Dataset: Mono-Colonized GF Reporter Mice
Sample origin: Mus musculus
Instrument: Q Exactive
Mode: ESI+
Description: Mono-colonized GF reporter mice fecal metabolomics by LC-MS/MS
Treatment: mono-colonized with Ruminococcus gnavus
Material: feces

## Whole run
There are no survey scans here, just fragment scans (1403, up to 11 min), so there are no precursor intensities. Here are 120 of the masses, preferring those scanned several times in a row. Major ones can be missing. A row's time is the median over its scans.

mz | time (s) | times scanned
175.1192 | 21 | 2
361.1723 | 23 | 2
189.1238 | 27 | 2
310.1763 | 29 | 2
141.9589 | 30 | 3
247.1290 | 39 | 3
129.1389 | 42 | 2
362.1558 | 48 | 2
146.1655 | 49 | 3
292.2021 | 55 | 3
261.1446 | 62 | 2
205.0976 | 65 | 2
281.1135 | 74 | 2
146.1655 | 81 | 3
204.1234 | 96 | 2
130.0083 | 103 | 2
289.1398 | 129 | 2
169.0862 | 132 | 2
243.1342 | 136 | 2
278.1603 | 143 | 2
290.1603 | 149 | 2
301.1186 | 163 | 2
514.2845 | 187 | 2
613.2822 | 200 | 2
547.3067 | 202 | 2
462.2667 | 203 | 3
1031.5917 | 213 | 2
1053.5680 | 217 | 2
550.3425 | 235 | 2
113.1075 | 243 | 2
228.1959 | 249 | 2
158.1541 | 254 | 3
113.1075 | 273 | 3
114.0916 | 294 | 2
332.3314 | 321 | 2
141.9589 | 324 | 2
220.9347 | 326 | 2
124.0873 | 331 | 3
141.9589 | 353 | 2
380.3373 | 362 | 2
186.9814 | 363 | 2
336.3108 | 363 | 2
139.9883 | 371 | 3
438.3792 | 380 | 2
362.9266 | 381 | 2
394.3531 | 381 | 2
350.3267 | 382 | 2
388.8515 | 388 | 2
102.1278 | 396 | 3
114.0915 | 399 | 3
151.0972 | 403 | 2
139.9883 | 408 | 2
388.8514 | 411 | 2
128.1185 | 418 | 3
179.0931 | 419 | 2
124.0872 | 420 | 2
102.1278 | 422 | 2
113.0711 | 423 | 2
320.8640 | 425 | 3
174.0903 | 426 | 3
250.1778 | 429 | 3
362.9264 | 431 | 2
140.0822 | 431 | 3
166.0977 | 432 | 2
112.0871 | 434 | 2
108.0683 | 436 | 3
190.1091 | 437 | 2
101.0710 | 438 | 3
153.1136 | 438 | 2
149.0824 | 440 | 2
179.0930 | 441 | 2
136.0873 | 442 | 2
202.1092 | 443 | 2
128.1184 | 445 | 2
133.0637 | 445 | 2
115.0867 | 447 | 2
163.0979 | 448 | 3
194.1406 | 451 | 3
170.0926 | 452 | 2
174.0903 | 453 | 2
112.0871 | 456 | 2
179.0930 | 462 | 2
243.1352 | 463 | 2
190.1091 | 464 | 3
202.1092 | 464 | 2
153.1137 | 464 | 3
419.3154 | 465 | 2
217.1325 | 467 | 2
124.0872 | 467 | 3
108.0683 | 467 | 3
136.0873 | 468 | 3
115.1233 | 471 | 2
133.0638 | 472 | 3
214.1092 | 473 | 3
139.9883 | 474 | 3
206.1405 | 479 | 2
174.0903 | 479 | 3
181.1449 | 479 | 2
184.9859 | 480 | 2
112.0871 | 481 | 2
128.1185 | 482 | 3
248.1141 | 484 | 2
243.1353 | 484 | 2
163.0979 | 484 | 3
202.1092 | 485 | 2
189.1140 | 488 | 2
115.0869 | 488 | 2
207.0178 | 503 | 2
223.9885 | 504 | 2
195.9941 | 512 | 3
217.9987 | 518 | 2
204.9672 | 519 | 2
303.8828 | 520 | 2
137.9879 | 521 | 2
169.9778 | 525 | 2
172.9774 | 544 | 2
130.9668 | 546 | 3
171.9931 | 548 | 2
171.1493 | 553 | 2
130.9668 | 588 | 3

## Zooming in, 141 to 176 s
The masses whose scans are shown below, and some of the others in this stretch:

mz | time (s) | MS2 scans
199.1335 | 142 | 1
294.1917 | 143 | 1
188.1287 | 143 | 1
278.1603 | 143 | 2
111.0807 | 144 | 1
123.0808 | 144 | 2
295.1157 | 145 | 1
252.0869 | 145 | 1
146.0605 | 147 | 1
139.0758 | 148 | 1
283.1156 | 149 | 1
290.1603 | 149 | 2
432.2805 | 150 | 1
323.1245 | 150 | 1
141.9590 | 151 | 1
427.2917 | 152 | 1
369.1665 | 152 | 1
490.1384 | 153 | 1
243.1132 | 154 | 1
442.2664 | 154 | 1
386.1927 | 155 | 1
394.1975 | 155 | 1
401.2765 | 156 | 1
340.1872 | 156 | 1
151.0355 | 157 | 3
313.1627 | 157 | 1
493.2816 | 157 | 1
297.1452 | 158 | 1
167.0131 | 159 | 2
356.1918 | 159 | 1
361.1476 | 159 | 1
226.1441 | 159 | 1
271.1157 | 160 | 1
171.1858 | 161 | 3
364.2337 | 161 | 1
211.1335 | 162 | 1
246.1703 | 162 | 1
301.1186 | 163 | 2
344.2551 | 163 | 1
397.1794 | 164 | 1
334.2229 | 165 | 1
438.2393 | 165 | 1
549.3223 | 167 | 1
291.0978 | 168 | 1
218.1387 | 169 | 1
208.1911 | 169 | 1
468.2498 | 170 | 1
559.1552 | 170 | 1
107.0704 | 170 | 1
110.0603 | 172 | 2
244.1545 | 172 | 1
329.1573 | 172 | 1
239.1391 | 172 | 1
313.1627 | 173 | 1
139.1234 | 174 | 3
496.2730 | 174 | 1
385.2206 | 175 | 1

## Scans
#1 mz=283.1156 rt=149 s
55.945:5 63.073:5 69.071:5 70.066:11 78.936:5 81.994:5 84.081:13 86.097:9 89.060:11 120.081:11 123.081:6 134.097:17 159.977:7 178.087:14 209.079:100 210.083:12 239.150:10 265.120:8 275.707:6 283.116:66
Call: Fragments with one fitting formula: 134.097 C9H12N+, 123.081 C8H11O+, 120.081 C8H10N+, 89.060 C4H9O2+, 86.097 C5H12N+, 84.081 C5H10N+, 70.066 C4H8N+, 69.071 C5H9+. No formula scored well. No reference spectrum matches.

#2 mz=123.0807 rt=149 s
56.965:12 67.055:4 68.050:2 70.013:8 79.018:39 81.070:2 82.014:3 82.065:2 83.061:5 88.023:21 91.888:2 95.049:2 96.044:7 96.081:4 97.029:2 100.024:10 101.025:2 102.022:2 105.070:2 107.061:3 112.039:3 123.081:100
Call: Ion formula C8H11O+; adduct and structure open. May be an in-source fragment.

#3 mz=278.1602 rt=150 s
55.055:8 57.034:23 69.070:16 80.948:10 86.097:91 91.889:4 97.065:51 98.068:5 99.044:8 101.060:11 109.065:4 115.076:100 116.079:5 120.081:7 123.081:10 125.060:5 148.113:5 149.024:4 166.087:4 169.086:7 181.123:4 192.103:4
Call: Ion formula C12H24NO6+; adduct and structure open. This scan alone may not settle the call.
Assigned peaks: 55.055 = C4H7+ | 57.034 = C3H5O+ | 69.070 = C5H9+ | 97.065 = C6H9O+ | 99.044 = C5H7O2+ | 101.060 = C5H9O2+ | 109.065 = C7H9O+ | 115.076 = C6H11O2+ | 123.081 = C8H11O+ | 125.060 = C7H9O2+ | 149.024 = C8H5O3+ | 166.087 = C9H12NO2+ | 169.086 = C9H13O3+ | 192.103 = C11H14NO2+

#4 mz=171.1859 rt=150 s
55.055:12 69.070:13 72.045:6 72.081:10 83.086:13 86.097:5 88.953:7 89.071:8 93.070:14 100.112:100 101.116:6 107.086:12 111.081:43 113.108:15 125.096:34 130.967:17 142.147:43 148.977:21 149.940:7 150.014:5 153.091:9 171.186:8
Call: Ion C10H23N2+, likely [M+H]+ of C10H22N2; structure open.
Assigned peaks: 55.055 = C4H7+ | 69.070 = C5H9+ | 72.081 = C4H10N+ | 83.086 = C6H11+ | 86.097 = C5H12N+ | 93.070 = C7H9+ | 100.112 = C6H14N+ | 113.108 = C6H13N2+ | 171.186 = C10H23N2+ precursor

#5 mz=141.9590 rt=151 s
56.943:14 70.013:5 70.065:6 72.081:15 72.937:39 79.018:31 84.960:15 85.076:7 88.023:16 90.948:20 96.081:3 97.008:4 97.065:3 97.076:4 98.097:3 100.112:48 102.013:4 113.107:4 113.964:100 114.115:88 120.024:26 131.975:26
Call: Likely inorganic or metal-containing ion. This scan alone may not settle the call.

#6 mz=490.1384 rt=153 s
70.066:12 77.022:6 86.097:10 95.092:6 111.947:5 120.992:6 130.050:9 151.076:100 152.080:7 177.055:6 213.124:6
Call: Fragments with one fitting formula: 130.050 C5H8NO3+, 86.097 C5H12N+, 70.066 C4H8N+. No formula scored well. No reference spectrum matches.

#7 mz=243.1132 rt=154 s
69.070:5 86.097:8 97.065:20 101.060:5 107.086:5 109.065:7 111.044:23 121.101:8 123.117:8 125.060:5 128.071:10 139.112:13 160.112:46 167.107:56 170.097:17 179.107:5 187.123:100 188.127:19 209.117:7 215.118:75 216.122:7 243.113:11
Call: Tentative composition C14H15N2O2+.
Assigned peaks: 69.070 = C5H9+ | 97.065 = C6H9O+ | 101.060 = C5H9O2+ | 107.086 = C8H11+ | 109.065 = C7H9O+ | 111.044 = C6H7O2+ | 125.060 = C7H9O2+ | 128.071 = C6H10NO2+ | 160.112 = C11H14N+ | 170.097 = C12H12N+ | 187.123 = C12H15N2+ | 215.118 = C13H15N2O+ | 243.113 = C14H15N2O2+ precursor

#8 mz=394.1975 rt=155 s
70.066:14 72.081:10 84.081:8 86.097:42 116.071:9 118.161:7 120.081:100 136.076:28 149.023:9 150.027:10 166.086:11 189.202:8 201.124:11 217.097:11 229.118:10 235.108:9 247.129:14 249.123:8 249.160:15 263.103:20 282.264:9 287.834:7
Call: Tentatively Leu-Asp-Phe, CC(C)CC(N)C(=O)NC(CC(=O)O)C(=O)NC(Cc1ccccc1)C(=O)O or a related isomer (C19H27N3O6, [M+H]+).
Assigned peaks: 70.066 = C4H8N+ | 72.081 = C4H10N+ | 84.081 = C5H10N+ | 86.097 = C5H12N+ | 116.071 = C5H10NO2+ | 120.081 = C8H10N+ | 136.076 = C8H10NO+ | 149.023 = C8H5O3+ | 166.086 = C9H12NO2+ | 201.124 = C9H17N2O3+ | 217.097 = C12H13N2O2+ | 229.118 = C10H17N2O4+ | 235.108 = C12H15N2O3+ | 247.129 = C10H19N2O5+ | 249.160 = C14H21N2O2+ | 263.103 = C13H15N2O4+

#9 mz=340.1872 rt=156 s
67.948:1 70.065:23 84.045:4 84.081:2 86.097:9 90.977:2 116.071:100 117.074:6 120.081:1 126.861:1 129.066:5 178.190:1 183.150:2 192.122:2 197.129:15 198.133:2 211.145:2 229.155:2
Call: Tentatively CCC(C)C(NC(=O)C1CCC(=O)N1)C(=O)N1CCCC1C(=O)O or a related isomer (C16H25N3O5, [M+H]+).
Assigned peaks: 70.065 = C4H8N+ | 86.097 = C5H12N+ | 116.071 = C5H10NO2+ | 129.066 = C5H9N2O2+ | 197.129 = C10H17N2O2+

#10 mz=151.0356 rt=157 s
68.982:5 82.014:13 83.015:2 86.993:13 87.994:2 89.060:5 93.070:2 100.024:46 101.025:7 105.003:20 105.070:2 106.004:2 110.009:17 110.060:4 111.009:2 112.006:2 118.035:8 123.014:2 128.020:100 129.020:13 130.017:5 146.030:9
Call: Probably not a sample metabolite as such: magnesium adduct ion, MgC5H7N2O2+.

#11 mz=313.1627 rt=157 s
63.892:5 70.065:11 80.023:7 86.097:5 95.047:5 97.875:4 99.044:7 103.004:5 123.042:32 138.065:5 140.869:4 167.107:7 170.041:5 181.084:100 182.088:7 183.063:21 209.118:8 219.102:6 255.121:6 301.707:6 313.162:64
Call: Fragments with one fitting formula: 86.097 C5H12N+, 70.065 C4H8N+. No formula scored well. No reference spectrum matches.

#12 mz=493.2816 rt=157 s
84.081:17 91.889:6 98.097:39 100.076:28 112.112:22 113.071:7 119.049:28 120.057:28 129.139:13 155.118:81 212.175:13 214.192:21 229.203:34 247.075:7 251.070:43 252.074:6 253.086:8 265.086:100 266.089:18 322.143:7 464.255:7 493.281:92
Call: Tentatively O=C1C2c3cc(ccc3OC2c2ccc(O)cc2)C2CC(O)=NCCCN1CCCCNCCCN2 or a related isomer (C28H36N4O4, [M+H]+).
Assigned peaks: 84.081 = C5H10N+ | 98.097 = C6H12N+ | 100.076 = C5H10NO+ | 112.112 = C7H14N+ | 113.071 = C5H9N2O+ | 119.049 = C8H7O+ | 120.057 = C8H8O+• | 129.139 = C7H17N2+ | 155.118 = C8H15N2O+ | 212.175 = C11H22N3O+ | 214.192 = C11H24N3O+ | 229.203 = C11H25N4O+ | 247.075 = C17H11O2+ | 251.070 = C16H11O3+ | 253.086 = C16H13O3+ | 265.086 = C17H13O3+ | 464.255 = C27H34N3O4+ | 493.281 = C28H37N4O4+ precursor
Possible structures for C28H36N4O4 [M+H]+ (probability): O=C1C2c3cc(ccc3OC2c2ccc(O)cc2)C2CC(O)=NCCCN1CCCCNCCCN2, p=35% | O=C1CC2NCCCNCCCCN(CCCN1)C(=O)C=Cc1ccc(O)c(c1)Oc1ccc2cc1, p=12% | O=C1CC2NCCCNCCCCN(CCCN1)C(=O)C1c3c(cccc32)OC1c1ccc(O)cc1, p=11% | O=C1CC2NCCCCNCCCN(CCCN1)C(=O)C1c3cc2ccc3OC1c1ccc(O)cc1, p=6% | something else, p=36%

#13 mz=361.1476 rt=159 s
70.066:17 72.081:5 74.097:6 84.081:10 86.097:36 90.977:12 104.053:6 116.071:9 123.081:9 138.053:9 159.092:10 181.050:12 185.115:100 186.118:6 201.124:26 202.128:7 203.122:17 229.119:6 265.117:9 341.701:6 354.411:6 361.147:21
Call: Mass differences fit C6H8O6 to 185.115. Fragments with one fitting formula: 159.092 C10H11N2+, 123.081 C8H11O+, 116.071 C5H10NO2+, 86.097 C5H12N+, 84.081 C5H10N+, 74.097 C4H12N+, 72.081 C4H10N+, 70.066 C4H8N+. No formula scored well. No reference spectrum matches.

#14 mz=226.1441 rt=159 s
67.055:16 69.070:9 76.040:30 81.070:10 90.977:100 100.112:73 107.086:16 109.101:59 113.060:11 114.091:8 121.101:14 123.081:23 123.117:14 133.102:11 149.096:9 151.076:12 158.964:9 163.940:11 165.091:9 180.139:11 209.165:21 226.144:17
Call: Ion C12H20NO3+, likely [M+H]+ of C12H19NO3; structure open. Likely class: Carboxylic acids and derivatives.
Assigned peaks: 67.055 = C5H7+ | 69.070 = C5H9+ | 76.040 = C2H6NO2+ | 81.070 = C6H9+ | 100.112 = C6H14N+ | 107.086 = C8H11+ | 109.101 = C8H13+ | 113.060 = C6H9O2+ | 114.091 = C6H12NO+ | 121.101 = C9H13+ | 123.081 = C8H11O+ | 123.117 = C9H15+ | 133.102 = C10H13+ | 149.096 = C10H13O+ | 151.076 = C9H11O2+ | 165.091 = C10H13O2+ | 180.139 = C11H18NO+ | 226.144 = C12H20NO3+ precursor

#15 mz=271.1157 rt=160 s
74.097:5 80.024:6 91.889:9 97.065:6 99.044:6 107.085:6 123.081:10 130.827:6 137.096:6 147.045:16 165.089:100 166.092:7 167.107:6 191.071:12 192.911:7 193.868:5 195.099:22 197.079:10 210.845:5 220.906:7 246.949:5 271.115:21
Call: Ion C11H20NaO6+, likely [M+Na]+ of C11H20O6; structure open. This scan alone may not settle the call.
Assigned peaks: 97.065 = C6H9O+ | 99.044 = C5H7O2+ | 107.085 = C8H11+ | 123.081 = C8H11O+ | 137.096 = C9H13O+ | 147.045 = C9H7O2+ | 165.089 = C8H14NaO2+ | 167.107 = C10H15O2+ | 195.099 = C9H16NaO3+ | 197.079 = C8H14NaO4+ | 271.115 = C11H20NaO6+ precursor

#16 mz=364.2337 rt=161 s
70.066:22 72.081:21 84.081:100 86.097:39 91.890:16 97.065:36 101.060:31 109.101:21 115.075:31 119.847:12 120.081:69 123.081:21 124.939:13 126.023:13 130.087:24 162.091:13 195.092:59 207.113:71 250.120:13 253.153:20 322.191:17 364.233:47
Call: Ion formula C17H34NO7+; adduct and structure open. This scan alone may not settle the call.
Assigned peaks: 97.065 = C6H9O+ | 101.060 = C5H9O2+ | 109.101 = C8H13+ | 115.075 = C6H11O2+ | 123.081 = C8H11O+ | 162.091 = C10H12NO+ | 250.120 = C14H18O4+• | 364.233 = C17H34NO7+ precursor

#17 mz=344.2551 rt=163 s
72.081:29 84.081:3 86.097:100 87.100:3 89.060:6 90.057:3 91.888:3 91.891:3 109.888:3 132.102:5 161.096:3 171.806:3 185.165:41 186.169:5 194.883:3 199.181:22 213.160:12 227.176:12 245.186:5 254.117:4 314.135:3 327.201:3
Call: Tentatively Val-Leu-Ile, CCC(C)C(NC(=O)C(CC(C)C)NC(=O)C(N)C(C)C)C(=O)O or a related isomer (C17H33N3O4, [M+H]+).
Assigned peaks: 72.081 = C4H10N+ | 86.097 = C5H12N+ | 132.102 = C6H14NO2+ | 185.165 = C10H21N2O+ | 199.181 = C11H23N2O+ | 213.160 = C11H21N2O2+ | 227.176 = C12H23N2O2+ | 245.186 = C12H25N2O3+

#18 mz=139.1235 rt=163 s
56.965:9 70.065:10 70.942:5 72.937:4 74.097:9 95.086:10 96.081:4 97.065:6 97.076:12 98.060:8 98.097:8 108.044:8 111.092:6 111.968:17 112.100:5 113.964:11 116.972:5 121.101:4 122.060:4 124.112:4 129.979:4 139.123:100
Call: Tentative composition C8H15N2+. This spectrum alone may not be enough to confirm it.

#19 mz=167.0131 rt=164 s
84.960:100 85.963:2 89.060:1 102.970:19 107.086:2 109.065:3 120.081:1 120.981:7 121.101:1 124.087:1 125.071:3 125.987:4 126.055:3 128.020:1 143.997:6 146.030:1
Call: Likely inorganic or metal-containing ion.

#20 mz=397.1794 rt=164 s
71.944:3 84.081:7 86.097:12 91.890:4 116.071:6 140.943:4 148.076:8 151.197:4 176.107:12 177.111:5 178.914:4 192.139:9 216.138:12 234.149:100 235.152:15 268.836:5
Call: Tentative composition C19H29N2O5S+. Likely class: Carboxylic acids and derivatives.
Assigned peaks: 84.081 = C5H10N+ | 86.097 = C5H12N+ | 116.071 = C5H10NO2+ | 148.076 = C9H10NO+ | 176.107 = C11H14NO+ | 192.139 = C12H18NO+ | 216.138 = C14H18NO+ | 234.149 = C14H20NO2+

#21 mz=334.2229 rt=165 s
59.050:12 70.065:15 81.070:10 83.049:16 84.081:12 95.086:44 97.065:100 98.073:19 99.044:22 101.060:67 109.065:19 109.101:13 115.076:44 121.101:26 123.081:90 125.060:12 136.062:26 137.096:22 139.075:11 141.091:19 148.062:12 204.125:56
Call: Ion C16H32NO6+, likely [M+NH4]+ of C16H28O6; structure open. This scan alone may not settle the call.
Assigned peaks: 59.050 = C3H7O+ | 81.070 = C6H9+ | 83.049 = C5H7O+ | 95.086 = C7H11+ | 97.065 = C6H9O+ | 99.044 = C5H7O2+ | 101.060 = C5H9O2+ | 109.065 = C7H9O+ | 109.101 = C8H13+ | 115.076 = C6H11O2+ | 121.101 = C9H13+ | 123.081 = C8H11O+ | 125.060 = C7H9O2+ | 137.096 = C9H13O+ | 139.075 = C8H11O2+ | 141.091 = C8H13O2+

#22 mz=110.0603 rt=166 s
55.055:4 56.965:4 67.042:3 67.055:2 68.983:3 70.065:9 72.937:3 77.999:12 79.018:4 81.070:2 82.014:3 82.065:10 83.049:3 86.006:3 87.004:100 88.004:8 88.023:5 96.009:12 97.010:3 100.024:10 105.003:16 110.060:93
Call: Tentative composition C6H8NO+. May be an in-source fragment. Some main peaks are unassigned, so the spectrum may be mixed.

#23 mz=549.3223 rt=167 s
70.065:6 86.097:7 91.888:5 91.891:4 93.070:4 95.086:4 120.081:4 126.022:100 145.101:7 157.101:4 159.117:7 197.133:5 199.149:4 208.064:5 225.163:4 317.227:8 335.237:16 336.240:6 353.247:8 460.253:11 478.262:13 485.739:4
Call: Tentative composition C26H49N2O8S+. This ion alone may not settle the call.
Assigned peaks: 70.065 = C4H8N+ | 86.097 = C5H12N+ | 126.022 = C2H8NO3S+ | 145.101 = C11H13+ | 157.101 = C12H13+ | 159.117 = C12H15+ | 197.133 = C15H17+ | 208.064 = C7H14NO4S+ | 225.163 = C17H21+ | 317.227 = C16H33N2O2S+ | 460.253 = C26H38NO4S+ | 478.262 = C26H40NO5S+

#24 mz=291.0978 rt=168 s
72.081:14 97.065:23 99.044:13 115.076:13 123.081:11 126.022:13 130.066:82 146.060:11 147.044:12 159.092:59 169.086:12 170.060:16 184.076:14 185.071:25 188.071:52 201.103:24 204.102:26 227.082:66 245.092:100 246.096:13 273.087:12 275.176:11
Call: [M+H]+ of C14H14N2O5; best candidate, uncertain: Malonyltryptophan, O=C(O)CC(=O)NC(Cc1c[nH]c2ccccc12)C(=O)O. Likely class: Carboxylic acids and derivatives.
Assigned peaks: 72.081 = C4H10N+ | 97.065 = C6H9O+ | 99.044 = C5H7O2+ | 115.076 = C6H11O2+ | 123.081 = C8H11O+ | 130.066 = C9H8N+ | 146.060 = C9H8NO+ | 147.044 = C9H7O2+ | 159.092 = C10H11N2+ | 170.060 = C11H8NO+ | 184.076 = C12H10NO+ | 185.071 = C11H9N2O+ | 188.071 = C11H10NO2+ | 201.103 = C12H13N2O+ | 204.102 = C12H14NO2+ | 227.082 = C13H11N2O2+ | 245.092 = C13H13N2O3+ | 273.087 = C14H13N2O4+
Possible structures for C14H14N2O5 [M+H]+ (probability): Malonyltryptophan, O=C(O)CC(=O)NC(Cc1c[nH]c2ccccc12)C(=O)O, p=66% | something else, p=34%

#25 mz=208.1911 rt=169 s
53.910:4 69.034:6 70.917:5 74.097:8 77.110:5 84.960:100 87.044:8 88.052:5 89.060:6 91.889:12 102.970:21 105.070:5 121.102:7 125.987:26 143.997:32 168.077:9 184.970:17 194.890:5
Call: Tentative composition C10H26NO3+. This scan alone may not settle the call. Some main peaks are unassigned, so the spectrum may be mixed.

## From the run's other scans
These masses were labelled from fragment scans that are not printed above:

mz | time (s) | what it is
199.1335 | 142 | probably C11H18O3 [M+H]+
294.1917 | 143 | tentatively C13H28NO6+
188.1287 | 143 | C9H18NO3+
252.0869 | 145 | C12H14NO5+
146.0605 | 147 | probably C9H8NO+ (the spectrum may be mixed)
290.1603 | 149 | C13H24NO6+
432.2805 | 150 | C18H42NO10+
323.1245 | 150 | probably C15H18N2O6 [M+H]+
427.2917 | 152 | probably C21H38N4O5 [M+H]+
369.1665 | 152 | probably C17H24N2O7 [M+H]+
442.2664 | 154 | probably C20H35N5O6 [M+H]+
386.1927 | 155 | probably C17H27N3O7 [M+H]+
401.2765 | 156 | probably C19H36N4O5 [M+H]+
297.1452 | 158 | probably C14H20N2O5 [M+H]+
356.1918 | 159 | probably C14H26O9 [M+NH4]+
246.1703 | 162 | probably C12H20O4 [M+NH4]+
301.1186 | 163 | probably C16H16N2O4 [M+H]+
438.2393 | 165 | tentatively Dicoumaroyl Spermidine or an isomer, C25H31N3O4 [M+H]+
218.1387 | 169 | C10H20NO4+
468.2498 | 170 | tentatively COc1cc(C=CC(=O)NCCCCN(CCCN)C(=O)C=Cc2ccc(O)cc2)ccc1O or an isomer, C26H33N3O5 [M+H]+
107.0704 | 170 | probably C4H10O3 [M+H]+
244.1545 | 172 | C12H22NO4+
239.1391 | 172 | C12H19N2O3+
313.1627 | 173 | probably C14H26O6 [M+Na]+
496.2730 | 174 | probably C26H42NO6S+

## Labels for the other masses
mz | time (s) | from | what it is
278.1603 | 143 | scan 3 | probably C12H24NO6+
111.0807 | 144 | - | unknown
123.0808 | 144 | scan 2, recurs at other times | probably C8H11O+ (perhaps background, or a peak's tail)
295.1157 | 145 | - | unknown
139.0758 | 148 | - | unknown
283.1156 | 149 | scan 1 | unknown
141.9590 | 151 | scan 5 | probably an inorganic or metal-containing ion
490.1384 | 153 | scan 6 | unknown
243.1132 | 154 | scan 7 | tentatively C14H15N2O2+
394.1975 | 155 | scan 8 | tentatively Leu-Asp-Phe or an isomer, C19H27N3O6 [M+H]+
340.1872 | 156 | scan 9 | tentatively CCC(C)C(NC(=O)C1CCC(=O)N1)C(=O)N1CCCC1C(=O)O or an isomer, C16H25N3O5 [M+H]+
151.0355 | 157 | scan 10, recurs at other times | probably a magnesium adduct ion (perhaps background, or a peak's tail)
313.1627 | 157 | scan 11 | unknown
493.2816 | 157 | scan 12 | tentatively O=C1C2c3cc(ccc3OC2c2ccc(O)cc2)C2CC(O)=NCCCN1CCCCNCCCN2 or an isomer, C28H36N4O4 [M+H]+
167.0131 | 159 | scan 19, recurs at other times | probably an inorganic or metal-containing ion (perhaps background, or a peak's tail)
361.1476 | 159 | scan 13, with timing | probably [M+Na]+ of the molecule that gives 356.1918 (C14H26O9)
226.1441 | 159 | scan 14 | probably C12H19NO3 [M+H]+
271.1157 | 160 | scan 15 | probably C11H20O6 [M+Na]+
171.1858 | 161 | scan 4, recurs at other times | probably C10H22N2 [M+H]+ (perhaps background, or a peak's tail)
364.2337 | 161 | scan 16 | probably C17H34NO7+
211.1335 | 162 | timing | probably [M+H-H2O]+ of the molecule that gives 246.1703 (C12H20O4)
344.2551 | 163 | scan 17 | tentatively Val-Leu-Ile or an isomer, C17H33N3O4 [M+H]+
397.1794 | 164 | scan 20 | tentatively C19H29N2O5S+
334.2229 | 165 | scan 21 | probably C16H28O6 [M+NH4]+
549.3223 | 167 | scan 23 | tentatively C26H49N2O8S+
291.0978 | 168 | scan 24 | tentatively Malonyltryptophan, C14H14N2O5 [M+H]+
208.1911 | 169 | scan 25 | tentatively C10H26NO3+ (the spectrum may be mixed)
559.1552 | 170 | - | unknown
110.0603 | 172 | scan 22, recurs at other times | tentatively C6H8NO+ (the spectrum may be mixed) (perhaps background, or a peak's tail)
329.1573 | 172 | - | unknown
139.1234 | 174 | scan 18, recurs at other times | tentatively C8H15N2+ (perhaps background, or a peak's tail)
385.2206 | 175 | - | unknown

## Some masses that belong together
- At 159 s, 2 masses probably come from one molecule, C14H26O9: 356.1918 [M+NH4]+ and 361.1476 [M+Na]+.
- At 162 s, 2 masses probably come from one molecule, C12H20O4: 246.1703 [M+NH4]+ and 211.1335 [M+H-H2O]+.